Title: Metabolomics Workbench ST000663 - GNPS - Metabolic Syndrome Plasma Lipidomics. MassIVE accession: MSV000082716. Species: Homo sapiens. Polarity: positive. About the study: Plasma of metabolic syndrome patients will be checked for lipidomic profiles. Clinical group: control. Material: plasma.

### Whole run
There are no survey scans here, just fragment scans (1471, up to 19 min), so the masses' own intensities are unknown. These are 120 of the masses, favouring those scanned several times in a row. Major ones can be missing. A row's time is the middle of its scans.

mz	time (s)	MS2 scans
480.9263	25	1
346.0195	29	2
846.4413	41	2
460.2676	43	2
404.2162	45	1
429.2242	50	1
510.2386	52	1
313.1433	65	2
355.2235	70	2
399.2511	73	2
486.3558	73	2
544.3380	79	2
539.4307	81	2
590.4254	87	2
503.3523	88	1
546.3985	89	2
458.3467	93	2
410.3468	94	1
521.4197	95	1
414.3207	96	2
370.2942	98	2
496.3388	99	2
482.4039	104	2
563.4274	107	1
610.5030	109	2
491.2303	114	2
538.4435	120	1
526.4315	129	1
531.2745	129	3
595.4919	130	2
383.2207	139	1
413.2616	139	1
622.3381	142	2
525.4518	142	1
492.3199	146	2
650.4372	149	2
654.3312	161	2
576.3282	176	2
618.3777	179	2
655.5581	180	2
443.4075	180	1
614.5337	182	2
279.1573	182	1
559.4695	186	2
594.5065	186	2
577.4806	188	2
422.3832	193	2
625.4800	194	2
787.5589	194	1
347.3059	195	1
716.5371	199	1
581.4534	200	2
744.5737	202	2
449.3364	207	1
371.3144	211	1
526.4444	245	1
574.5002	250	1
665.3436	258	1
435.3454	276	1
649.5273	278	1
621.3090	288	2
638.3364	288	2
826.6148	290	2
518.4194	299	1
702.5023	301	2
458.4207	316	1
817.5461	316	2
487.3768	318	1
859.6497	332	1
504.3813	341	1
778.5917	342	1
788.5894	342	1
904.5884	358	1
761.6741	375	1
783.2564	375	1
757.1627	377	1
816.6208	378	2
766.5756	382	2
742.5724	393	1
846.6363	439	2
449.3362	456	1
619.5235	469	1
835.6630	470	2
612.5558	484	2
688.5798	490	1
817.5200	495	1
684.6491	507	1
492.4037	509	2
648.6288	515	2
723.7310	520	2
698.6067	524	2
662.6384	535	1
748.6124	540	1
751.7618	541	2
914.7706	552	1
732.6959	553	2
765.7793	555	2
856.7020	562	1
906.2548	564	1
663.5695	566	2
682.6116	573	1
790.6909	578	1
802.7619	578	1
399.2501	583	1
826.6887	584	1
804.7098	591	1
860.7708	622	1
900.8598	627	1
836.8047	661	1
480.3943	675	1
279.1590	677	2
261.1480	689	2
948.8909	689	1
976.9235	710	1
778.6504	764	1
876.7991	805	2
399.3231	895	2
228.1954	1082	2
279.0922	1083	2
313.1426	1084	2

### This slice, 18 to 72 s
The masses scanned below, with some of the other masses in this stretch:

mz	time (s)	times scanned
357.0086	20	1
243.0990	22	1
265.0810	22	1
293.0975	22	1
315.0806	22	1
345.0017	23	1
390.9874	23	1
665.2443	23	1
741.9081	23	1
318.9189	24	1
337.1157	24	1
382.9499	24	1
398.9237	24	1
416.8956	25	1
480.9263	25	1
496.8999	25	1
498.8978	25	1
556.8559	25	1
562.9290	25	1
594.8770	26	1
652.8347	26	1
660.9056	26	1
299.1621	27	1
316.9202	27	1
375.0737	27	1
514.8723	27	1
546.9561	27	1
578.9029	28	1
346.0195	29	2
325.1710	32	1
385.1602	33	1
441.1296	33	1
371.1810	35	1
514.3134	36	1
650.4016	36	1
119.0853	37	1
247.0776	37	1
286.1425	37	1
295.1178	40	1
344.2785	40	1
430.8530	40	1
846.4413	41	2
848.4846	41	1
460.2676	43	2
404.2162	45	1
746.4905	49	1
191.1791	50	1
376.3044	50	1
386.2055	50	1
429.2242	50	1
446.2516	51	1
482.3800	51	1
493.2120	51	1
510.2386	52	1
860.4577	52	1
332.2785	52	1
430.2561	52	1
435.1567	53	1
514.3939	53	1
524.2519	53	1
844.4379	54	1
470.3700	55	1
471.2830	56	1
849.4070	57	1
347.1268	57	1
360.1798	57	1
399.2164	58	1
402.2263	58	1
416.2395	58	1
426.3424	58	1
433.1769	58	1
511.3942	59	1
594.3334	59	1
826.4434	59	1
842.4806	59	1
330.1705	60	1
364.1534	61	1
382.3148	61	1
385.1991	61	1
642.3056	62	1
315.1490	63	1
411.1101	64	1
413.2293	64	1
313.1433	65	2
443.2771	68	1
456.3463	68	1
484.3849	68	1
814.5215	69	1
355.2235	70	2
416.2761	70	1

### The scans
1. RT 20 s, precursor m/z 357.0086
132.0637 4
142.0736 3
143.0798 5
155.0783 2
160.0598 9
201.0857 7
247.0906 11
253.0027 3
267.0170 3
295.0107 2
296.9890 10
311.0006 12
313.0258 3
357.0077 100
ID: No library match. No formula scored well. Losses from the precursor: C2H4O2 to 296.9890.

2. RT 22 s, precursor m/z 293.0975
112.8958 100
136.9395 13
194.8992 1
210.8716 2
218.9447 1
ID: Reads as inorganic or metal-containing ion.

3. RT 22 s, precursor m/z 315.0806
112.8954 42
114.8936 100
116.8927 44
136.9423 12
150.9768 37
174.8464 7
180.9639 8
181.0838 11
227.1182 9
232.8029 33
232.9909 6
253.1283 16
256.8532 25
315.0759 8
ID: Tentative composition C10H16N2NaO8+. This ion alone may not settle the call. Much of the strong signal is not assigned to this ion.

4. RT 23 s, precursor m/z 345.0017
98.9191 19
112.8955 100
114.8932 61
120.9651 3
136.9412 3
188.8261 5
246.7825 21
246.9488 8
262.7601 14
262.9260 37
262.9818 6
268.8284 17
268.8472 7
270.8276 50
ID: Reads as inorganic or metal-containing ion.

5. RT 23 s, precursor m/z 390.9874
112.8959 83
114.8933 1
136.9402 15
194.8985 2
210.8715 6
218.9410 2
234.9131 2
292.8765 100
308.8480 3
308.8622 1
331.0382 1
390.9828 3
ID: Reads as inorganic or metal-containing ion.

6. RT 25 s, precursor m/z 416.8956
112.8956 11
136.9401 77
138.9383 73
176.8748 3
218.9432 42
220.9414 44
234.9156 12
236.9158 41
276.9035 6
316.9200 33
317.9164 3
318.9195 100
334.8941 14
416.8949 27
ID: Reads as inorganic or metal-containing ion.

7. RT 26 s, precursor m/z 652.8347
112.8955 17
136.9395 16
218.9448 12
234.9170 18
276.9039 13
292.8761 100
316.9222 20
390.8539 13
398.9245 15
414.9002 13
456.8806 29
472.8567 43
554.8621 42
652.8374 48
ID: Reads as inorganic or metal-containing ion.

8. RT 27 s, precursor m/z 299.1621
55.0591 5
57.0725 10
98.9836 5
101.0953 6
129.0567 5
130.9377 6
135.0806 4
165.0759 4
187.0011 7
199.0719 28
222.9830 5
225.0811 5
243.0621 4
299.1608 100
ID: Likely Bis(2-butoxyethyl) hydrogen phosphate, CCCCOCCOP(=O)(O)OCCOCCCC (C12H27O6P, [M+H]+).

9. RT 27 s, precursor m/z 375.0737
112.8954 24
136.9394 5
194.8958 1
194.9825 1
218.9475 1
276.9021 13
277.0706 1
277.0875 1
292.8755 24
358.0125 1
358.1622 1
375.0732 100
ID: Reads as inorganic or metal-containing ion.

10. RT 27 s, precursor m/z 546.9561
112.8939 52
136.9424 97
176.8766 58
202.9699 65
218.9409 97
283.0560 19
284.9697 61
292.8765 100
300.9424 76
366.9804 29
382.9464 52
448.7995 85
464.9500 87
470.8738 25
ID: Reads as inorganic or metal-containing ion.

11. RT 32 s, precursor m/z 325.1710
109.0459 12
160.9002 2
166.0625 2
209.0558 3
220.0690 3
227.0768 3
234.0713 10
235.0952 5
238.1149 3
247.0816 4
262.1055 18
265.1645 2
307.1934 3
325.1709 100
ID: Composition C20H22FN2O+; not identified further.

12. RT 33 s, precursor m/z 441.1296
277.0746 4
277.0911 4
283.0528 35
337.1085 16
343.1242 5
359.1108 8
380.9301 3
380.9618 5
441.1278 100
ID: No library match. Tentative formulas, best first: C23H25N2O3S2+, score 0.15.

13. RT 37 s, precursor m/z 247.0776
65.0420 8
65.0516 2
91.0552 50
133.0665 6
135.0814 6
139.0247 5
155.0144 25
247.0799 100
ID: Tentative composition C14H15O2S+. A better scan would help confirm this.

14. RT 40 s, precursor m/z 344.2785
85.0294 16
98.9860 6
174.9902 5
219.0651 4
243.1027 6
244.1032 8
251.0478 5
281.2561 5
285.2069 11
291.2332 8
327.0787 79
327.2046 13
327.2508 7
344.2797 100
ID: Tentative composition C19H38NO4+.

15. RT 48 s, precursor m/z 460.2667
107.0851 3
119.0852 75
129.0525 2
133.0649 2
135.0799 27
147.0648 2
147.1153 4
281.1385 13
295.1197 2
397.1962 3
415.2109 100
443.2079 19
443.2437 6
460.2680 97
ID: Tentative composition C26H38NO6+.
Peak assignments:
- 119.0852 = C9H11+
- 135.0799 = C9H11O+
- 281.1385 = C15H21O5+ (C11H17NO lost)
- 415.2109 = C24H31O6+ (C2H7N lost)
- 443.2437 = C26H35O6+ (NH3 lost)
- 460.2680 = precursor

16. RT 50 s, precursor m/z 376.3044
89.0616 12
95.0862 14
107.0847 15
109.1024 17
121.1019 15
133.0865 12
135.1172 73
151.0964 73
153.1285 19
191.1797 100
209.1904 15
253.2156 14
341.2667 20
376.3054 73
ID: Tentative composition C20H42NO5+.
Peak assignments:
- 95.0862 = C7H11+
- 107.0847 = C8H11+
- 121.1019 = C9H13+
- 135.1172 = C10H15+
- 151.0964 = C6H15O4+
- 191.1797 = C14H23+
- 341.2667 = C20H37O4+ (H2O + NH3 lost)
- 376.3054 = precursor

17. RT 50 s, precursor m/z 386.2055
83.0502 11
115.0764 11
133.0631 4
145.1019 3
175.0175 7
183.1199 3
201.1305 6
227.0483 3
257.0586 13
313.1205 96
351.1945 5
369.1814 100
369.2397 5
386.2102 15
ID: Tentative composition C19H33NO5P+.
Peak assignments:
- 257.0586 = C11H14O5P+ (C8H19N lost)
- 313.1205 = C15H22O5P+ (C4H11N lost)
- 369.1814 = C19H30O5P+ (NH3 lost)
- 386.2102 = precursor

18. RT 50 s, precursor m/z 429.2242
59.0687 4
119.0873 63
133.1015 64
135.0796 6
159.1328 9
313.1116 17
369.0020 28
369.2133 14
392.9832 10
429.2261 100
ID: Tentative composition C23H34NaO6+. A better scan would help confirm this.

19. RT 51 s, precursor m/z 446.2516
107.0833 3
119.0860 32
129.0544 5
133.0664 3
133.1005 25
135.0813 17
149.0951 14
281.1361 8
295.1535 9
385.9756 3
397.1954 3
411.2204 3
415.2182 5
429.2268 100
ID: Tentative composition C25H36NO6+. A better scan would help confirm this.
Candidates for C25H32O6 [M+NH4]+, with the chance of each:
- Cc1ccc(C2OC(C(O)CO)C3OC(c4ccc(C)c(C)c4)OC(C)C3O2)cc1C 0.08
- Cc1ccc(C2OC3COC(c4ccc(C(C)C)cc4)OC3C(C(O)CO)O2)cc1C 0.06
- Cc1ccc(C2OCC3OC(c4ccc(C(C)C)cc4)OC(C(O)CO)C3O2)cc1C 0.03
- something else 0.83
Peak assignments:
- 119.0860 = C9H11+
- 129.0544 = C6H9O3+
- 133.1005 = C10H13+
- 135.0813 = C9H11O+
- 149.0951 = C10H13O+
- 295.1535 = C16H23O5+ (C9H13NO lost)
- 429.2268 = C25H33O6+ (NH3 lost)

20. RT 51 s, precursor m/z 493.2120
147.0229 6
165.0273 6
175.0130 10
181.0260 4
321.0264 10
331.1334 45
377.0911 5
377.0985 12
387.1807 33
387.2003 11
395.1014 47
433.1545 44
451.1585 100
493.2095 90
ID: Tentative composition C22H39O8P2+. This ion alone may not settle the call.

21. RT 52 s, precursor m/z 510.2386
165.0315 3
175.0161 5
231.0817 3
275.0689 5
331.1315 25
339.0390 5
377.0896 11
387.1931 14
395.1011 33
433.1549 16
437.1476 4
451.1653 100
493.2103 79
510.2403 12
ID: C22H42NO8P2+; most likely C22H38O8P2 as [M+NH4]+. No structure assigned.
Peak assignments:
- 175.0161 = C6H8O4P+
- 339.0390 = C11H17O8P2+ (C11H25N lost)
- 395.1011 = C15H25O8P2+ (C7H17N lost)
- 433.1549 = C19H31O7P2+
- 451.1653 = C19H33O8P2+ (C3H9N lost)
- 493.2103 = C22H39O8P2+ (NH3 lost)
- 510.2403 = precursor

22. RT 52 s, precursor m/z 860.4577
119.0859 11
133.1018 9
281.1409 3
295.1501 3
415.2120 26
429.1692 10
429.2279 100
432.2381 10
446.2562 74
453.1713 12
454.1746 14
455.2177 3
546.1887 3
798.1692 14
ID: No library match. No formula scored well. By mass alone: 133.1018 C10H13+, 119.0859 C9H11+.

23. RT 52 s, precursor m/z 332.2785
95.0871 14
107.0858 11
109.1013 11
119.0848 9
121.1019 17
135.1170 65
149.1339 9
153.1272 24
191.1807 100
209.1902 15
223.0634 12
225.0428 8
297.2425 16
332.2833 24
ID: C18H38NO4+; most likely C18H34O4 as [M+NH4]+. No structure assigned.
Candidates for C18H34O4 [M+NH4]+, with the chance of each:
- CC(C)CC(C)(C#CC(C)(CC(C)C)OCCO)OCCO 0.49
- 2-(2-hydroxyethoxy)ethyl (Z)-tetradec-9-enoate, CCCCC=CCCCCCCCC(=O)OCCOCCO 0.04
- something else 0.47
Peak assignments:
- 107.0858 = C8H11+
- 109.1013 = C8H13+
- 119.0848 = C9H11+
- 121.1019 = C9H13+
- 135.1170 = C10H15+
- 153.1272 = C10H17O+
- 297.2425 = C18H33O3+ (H2O + NH3 lost)
- 332.2833 = precursor

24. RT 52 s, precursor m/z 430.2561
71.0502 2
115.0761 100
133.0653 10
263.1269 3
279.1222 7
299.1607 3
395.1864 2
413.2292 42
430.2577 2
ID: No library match. Tentative formulas, best first: C23H37NNaO5+, score 0.45. Losses from the precursor: NH3 to 413.2292. By mass alone: 115.0761 C6H11O2+.

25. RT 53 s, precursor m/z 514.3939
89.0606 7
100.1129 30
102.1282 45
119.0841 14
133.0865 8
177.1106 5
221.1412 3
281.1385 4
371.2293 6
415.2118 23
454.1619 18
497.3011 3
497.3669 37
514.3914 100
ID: Tentative composition C25H56NO9+. The call may need more than this one scan.
Peak assignments:
- 133.0865 = C6H13O3+
- 371.2293 = C16H35O9+ (C9H21N lost)
- 497.3669 = C25H53O9+ (NH3 lost)
- 514.3914 = precursor

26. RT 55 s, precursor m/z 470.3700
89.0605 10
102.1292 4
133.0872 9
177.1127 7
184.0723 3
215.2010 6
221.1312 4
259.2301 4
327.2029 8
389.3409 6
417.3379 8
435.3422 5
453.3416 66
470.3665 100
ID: C23H52NO8+; most likely C23H48O8 as [M+NH4]+. No structure assigned. Likely class: Organooxygen compounds.
Candidates for C23H48O8 [M+NH4]+, with the chance of each:
- CCCCCCCCCOCCOCCOCCOCCOCCOCCOCCO 0.45
- something else 0.55
Peak assignments:
- 89.0605 = C4H9O2+
- 177.1127 = C8H17O4+
- 215.2010 = C13H27O2+
- 327.2029 = C14H31O8+ (C9H21N lost)
- 453.3416 = C23H49O8+ (NH3 lost)
- 470.3665 = precursor

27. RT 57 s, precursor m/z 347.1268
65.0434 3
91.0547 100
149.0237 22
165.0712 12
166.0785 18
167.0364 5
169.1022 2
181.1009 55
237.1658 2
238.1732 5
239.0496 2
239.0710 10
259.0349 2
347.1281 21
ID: Tentative: Dibenzyl phthalate (C22H18O4, [M+H]+), O=C(OCc1ccccc1)c1ccccc1C(=O)OCc1ccccc1, or a close isomer.
Peak assignments:
- 91.0547 = C7H7+
- 149.0237 = C8H5O3+ (C14H14O lost)
- 166.0785 = C13H10+•
- 181.1009 = C14H13+ (C8H6O4 lost)
- 347.1281 = precursor

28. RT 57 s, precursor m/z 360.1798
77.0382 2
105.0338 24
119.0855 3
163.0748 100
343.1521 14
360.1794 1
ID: Tentatively Di(propylene glycol) dibenzoate, CC(COCC(C)OC(=O)c1ccccc1)OC(=O)c1ccccc1 or a related isomer (C20H22O5, [M+NH4]+).
Candidates for C20H22O5 [M+NH4]+, with the chance of each:
- Di(propylene glycol) dibenzoate, CC(COCC(C)OC(=O)c1ccccc1)OC(=O)c1ccccc1 0.40
- 3-(3-benzoyloxypropoxy)propyl benzoate, O=C(OCCCOCCCOC(=O)c1ccccc1)c1ccccc1 0.08
- 2-(2-benzoyloxypropoxy)propyl benzoate, CC(COC(=O)c1ccccc1)OCC(C)OC(=O)c1ccccc1 0.04
- 2-(1-benzoyloxypropan-2-yloxy)propyl benzoate, CC(COC(=O)c1ccccc1)OC(C)COC(=O)c1ccccc1 0.03
- something else 0.45
Peak assignments:
- 105.0338 = C7H5O+
- 163.0748 = C10H11O2+ (C10H15NO3 lost)
- 343.1521 = C20H23O5+ (NH3 lost)
- 360.1794 = precursor

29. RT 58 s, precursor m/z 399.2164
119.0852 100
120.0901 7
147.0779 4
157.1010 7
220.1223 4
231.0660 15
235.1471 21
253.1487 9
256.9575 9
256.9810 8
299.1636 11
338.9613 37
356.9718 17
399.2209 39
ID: Tentative composition C24H31O5+.
Peak assignments:
- 119.0852 = C9H11+
- 157.1010 = C12H13+
- 231.0660 = C13H11O4+ (C11H20O lost)
- 235.1471 = C18H19+ (C6H12O5 lost)
- 299.1636 = C19H23O3+ (C5H8O2 lost)
- 399.2209 = precursor

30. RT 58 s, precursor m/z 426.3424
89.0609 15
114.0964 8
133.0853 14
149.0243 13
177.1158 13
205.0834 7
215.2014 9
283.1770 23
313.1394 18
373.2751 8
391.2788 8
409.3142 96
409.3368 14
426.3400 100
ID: C21H48NO7+; most likely C21H44O7 as [M+NH4]+. No structure assigned.
Candidates for C21H44O7 [M+NH4]+, with the chance of each:
- CCCCCCCCCOCCOCCOCCOCCOCCOCCO 0.45
- something else 0.55
Peak assignments:
- 133.0853 = C6H13O3+
- 215.2014 = C13H27O2+
- 409.3142 = C21H45O7+ (NH3 lost)
- 426.3400 = precursor

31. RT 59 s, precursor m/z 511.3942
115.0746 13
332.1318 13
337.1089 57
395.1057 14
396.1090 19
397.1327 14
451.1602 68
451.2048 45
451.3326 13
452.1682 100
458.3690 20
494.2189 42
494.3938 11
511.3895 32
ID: Composition C25H55N2O8+; not identified further. This ion alone may not settle the call. Much of the strong signal is not assigned to this ion.

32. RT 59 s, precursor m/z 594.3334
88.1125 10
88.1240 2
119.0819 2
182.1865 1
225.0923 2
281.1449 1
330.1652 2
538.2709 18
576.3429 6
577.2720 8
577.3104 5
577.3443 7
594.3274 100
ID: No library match. No formula scored well. Losses from the precursor: C4H8 to 538.2709. By mass alone: 88.1125 C5H14N+.

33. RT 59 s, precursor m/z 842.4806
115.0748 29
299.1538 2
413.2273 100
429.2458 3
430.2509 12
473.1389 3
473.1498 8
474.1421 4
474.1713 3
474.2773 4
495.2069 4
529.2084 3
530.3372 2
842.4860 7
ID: C36H78NO16P2+; most likely C18H37O8P as [2M+NH4]+. No structure assigned. This ion alone may not settle the call.
Peak assignments:
- 115.0748 = C6H11O2+
- 842.4860 = precursor

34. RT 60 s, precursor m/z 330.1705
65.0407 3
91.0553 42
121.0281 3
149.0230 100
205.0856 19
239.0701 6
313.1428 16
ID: [M+NH4]+ of C19H20O4: Benzyl butyl phthalate, CCCCOC(=O)c1ccccc1C(=O)OCc1ccccc1, or an isomer much like it.
Peak assignments:
- 149.0230 = C8H5O3+ (C11H19NO lost)
- 205.0856 = C12H13O3+ (C7H11NO lost)
- 313.1428 = C19H21O4+ (NH3 lost)

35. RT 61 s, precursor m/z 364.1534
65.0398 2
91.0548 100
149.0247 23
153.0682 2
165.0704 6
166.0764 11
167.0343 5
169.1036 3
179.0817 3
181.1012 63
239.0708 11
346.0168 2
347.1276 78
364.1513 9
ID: Elutes with scan 27, and the two masses fit one molecule, C22H18O4, as [M+H]+ there and [M+NH4]+ here. That would make the ion C22H22NO4+.
Candidates for C22H18O4 [M+NH4]+, with the chance of each:
- dibenzyl benzene-1,3-dicarboxylate, O=C(OCc1ccccc1)c1cccc(C(=O)OCc2ccccc2)c1 0.19
- dibenzyl benzene-1,4-dicarboxylate, O=C(OCc1ccccc1)c1ccc(C(=O)OCc2ccccc2)cc1 0.13
- Dibenzyl phthalate, O=C(OCc1ccccc1)c1ccccc1C(=O)OCc1ccccc1 0.04
- something else 0.64
Peak assignments:
- 91.0548 = C7H7+
- 165.0704 = C13H9+ (C9H13NO4 lost)
- 167.0343 = C8H7O4+ (C14H15N lost)
- 181.1012 = C14H13+ (C8H9NO4 lost)
- 239.0708 = C15H11O3+ (C7H11NO lost)
- 347.1276 = C22H19O4+ (NH3 lost)
- 364.1513 = precursor

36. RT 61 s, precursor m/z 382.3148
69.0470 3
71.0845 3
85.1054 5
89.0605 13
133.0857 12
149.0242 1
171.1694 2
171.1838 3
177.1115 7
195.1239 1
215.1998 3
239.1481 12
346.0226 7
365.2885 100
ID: C19H44NO6+; most likely C19H40O6 as [M+NH4]+. No structure assigned.
Candidates for C19H40O6 [M+NH4]+, with the chance of each:
- CC(C)CCCCCCOCCOCCOCCOCCOCCO 0.10
- 3,6,9,12,15-Pentaoxatetracosan-1-ol, CCCCCCCCCOCCOCCOCCOCCOCCO 0.06
- CCC(C)CCCCCOCCOCCOCCOCCOCCO 0.06
- something else 0.78
Peak assignments:
- 89.0605 = C4H9O2+
- 133.0857 = C6H13O3+
- 177.1115 = C8H17O4+
- 239.1481 = C10H23O6+ (C9H21N lost)
- 365.2885 = C19H41O6+ (NH3 lost)

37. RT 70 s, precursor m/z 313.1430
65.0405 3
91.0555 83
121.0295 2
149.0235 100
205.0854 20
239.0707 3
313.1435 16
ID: Appears at about the same time as scan 34, and the two masses fit one molecule, C19H20O4, as [M+NH4]+ there and [M+H]+ here. [M+H]+ of C19H20O4: Benzyl butyl phthalate, CCCCOC(=O)c1ccccc1C(=O)OCc1ccccc1, or an isomer much like it. Likely class: Benzene and substituted derivatives.
Candidates for C19H20O4 [M+H]+, with the chance of each:
- Benzyl butyl phthalate, CCCCOC(=O)c1ccccc1C(=O)OCc1ccccc1 0.42
- something else 0.58
Peak assignments:
- 149.0235 = C8H5O3+ (C11H16O lost)
- 205.0854 = C12H13O3+ (C7H8O lost)
- 313.1435 = precursor

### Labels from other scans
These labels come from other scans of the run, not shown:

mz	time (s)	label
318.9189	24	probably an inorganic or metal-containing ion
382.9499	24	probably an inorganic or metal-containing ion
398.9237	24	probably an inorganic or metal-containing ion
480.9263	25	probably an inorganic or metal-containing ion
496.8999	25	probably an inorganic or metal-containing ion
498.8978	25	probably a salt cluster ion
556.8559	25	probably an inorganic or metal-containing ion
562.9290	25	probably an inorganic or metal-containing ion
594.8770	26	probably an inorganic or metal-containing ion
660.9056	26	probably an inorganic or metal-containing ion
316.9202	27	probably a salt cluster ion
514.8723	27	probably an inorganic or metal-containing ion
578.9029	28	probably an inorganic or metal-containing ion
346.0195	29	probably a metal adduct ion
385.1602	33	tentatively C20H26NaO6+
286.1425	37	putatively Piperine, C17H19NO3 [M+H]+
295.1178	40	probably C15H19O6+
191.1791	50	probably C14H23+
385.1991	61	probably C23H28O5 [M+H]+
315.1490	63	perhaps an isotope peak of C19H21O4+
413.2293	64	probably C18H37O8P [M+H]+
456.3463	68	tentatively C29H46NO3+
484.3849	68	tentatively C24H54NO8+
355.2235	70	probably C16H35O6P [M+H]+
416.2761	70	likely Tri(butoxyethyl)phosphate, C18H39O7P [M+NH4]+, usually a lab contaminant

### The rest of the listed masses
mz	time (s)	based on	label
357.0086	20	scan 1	unlabelled
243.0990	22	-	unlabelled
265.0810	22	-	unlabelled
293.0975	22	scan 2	probably an inorganic or metal-containing ion
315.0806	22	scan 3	tentatively C10H16N2NaO8+ (the spectrum may be mixed)
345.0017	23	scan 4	probably an inorganic or metal-containing ion
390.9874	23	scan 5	probably an inorganic or metal-containing ion
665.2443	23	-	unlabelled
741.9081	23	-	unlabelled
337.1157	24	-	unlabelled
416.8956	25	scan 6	probably an inorganic or metal-containing ion
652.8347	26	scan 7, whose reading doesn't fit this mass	unlabelled
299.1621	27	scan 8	likely Bis(2-butoxyethyl) hydrogen phosphate, C12H27O6P [M+H]+, usually a lab contaminant
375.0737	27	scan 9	probably an inorganic or metal-containing ion
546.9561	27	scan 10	probably an inorganic or metal-containing ion
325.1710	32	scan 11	probably C20H22FN2O+
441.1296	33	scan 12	unlabelled
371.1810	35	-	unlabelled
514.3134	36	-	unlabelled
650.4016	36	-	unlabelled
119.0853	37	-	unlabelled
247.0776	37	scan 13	tentatively C14H15O2S+
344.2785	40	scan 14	tentatively C19H38NO4+
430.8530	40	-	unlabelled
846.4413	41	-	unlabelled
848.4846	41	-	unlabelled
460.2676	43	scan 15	tentatively C26H38NO6+
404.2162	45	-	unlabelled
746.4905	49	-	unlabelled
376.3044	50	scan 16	tentatively C20H42NO5+
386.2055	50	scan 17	tentatively C19H33NO5P+
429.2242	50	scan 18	tentatively C23H34NaO6+
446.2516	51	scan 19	tentatively C25H36NO6+
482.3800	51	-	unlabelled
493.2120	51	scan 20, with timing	probably [M+H]+ of the molecule that gives 510.2386 (C22H38O8P2)
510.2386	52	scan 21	probably C22H38O8P2 [M+NH4]+
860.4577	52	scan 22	unlabelled
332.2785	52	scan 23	probably C18H34O4 [M+NH4]+
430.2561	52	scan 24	unlabelled
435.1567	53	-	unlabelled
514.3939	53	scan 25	tentatively C25H56NO9+
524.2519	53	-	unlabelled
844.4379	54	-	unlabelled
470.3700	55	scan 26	probably C23H48O8 [M+NH4]+
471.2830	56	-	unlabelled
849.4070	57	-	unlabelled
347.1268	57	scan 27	tentatively Dibenzyl phthalate or an isomer, C22H18O4 [M+H]+, usually a lab contaminant
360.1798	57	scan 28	tentatively Di(propylene glycol) dibenzoate or an isomer, C20H22O5 [M+NH4]+, usually a lab contaminant
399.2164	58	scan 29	tentatively C24H31O5+
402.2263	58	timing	probably [M+NH4]+ of the molecule that gives 385.1991 (C23H28O5)
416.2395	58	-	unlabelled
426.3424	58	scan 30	probably C21H44O7 [M+NH4]+
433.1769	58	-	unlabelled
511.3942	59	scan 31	probably C25H55N2O8+ (the spectrum may be mixed)
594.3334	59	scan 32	unlabelled
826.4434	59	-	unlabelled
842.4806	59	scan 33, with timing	probably [2M+NH4]+ of the molecule that gives 413.2293 (C18H37O8P)
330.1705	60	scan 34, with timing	probably [M+NH4]+ of the molecule that gives 313.1433 (Benzyl butyl phthalate or an isomer), usually a lab contaminant
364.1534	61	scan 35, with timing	probably [M+NH4]+ of the molecule that gives 347.1268 (tentatively Dibenzyl phthalate or an isomer), usually a lab contaminant
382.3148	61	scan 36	probably C19H40O6 [M+NH4]+
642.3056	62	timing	probably [2M+NH4]+ of the molecule that gives 313.1433 (Benzyl butyl phthalate or an isomer), usually a lab contaminant
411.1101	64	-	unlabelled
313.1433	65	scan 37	Benzyl butyl phthalate or an isomer, C19H20O4 [M+H]+, usually a lab contaminant
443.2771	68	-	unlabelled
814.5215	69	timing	probably [2M+NH4]+ of the molecule that gives 416.2761 (likely Tri(butoxyethyl)phosphate), usually a lab contaminant

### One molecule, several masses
- At 52 s, 2 masses probably come from one molecule, C22H38O8P2: 510.2386 [M+NH4]+ and 493.2120 [M+H]+.
- At 57 s, 2 masses probably come from one molecule, tentatively Dibenzyl phthalate or an isomer (C22H18O4), usually a lab contaminant: 347.1268 [M+H]+ and 364.1534 [M+NH4]+.
- At 61 s, 2 masses probably come from one molecule, C23H28O5: 385.1991 [M+H]+ and 402.2263 [M+NH4]+.
- At 64 s, 2 masses probably come from one molecule, C18H37O8P: 413.2293 [M+H]+ and 842.4806 [2M+NH4]+.
- At 65 s, 3 masses probably come from one molecule, Benzyl butyl phthalate or an isomer (C19H20O4), usually a lab contaminant: 313.1433 [M+H]+, 330.1705 [M+NH4]+ and 642.3056 [2M+NH4]+.
- At 70 s, 2 masses probably come from one molecule, likely Tri(butoxyethyl)phosphate (C18H39O7P), usually a lab contaminant: 416.2761 [M+NH4]+ and 814.5215 [2M+NH4]+.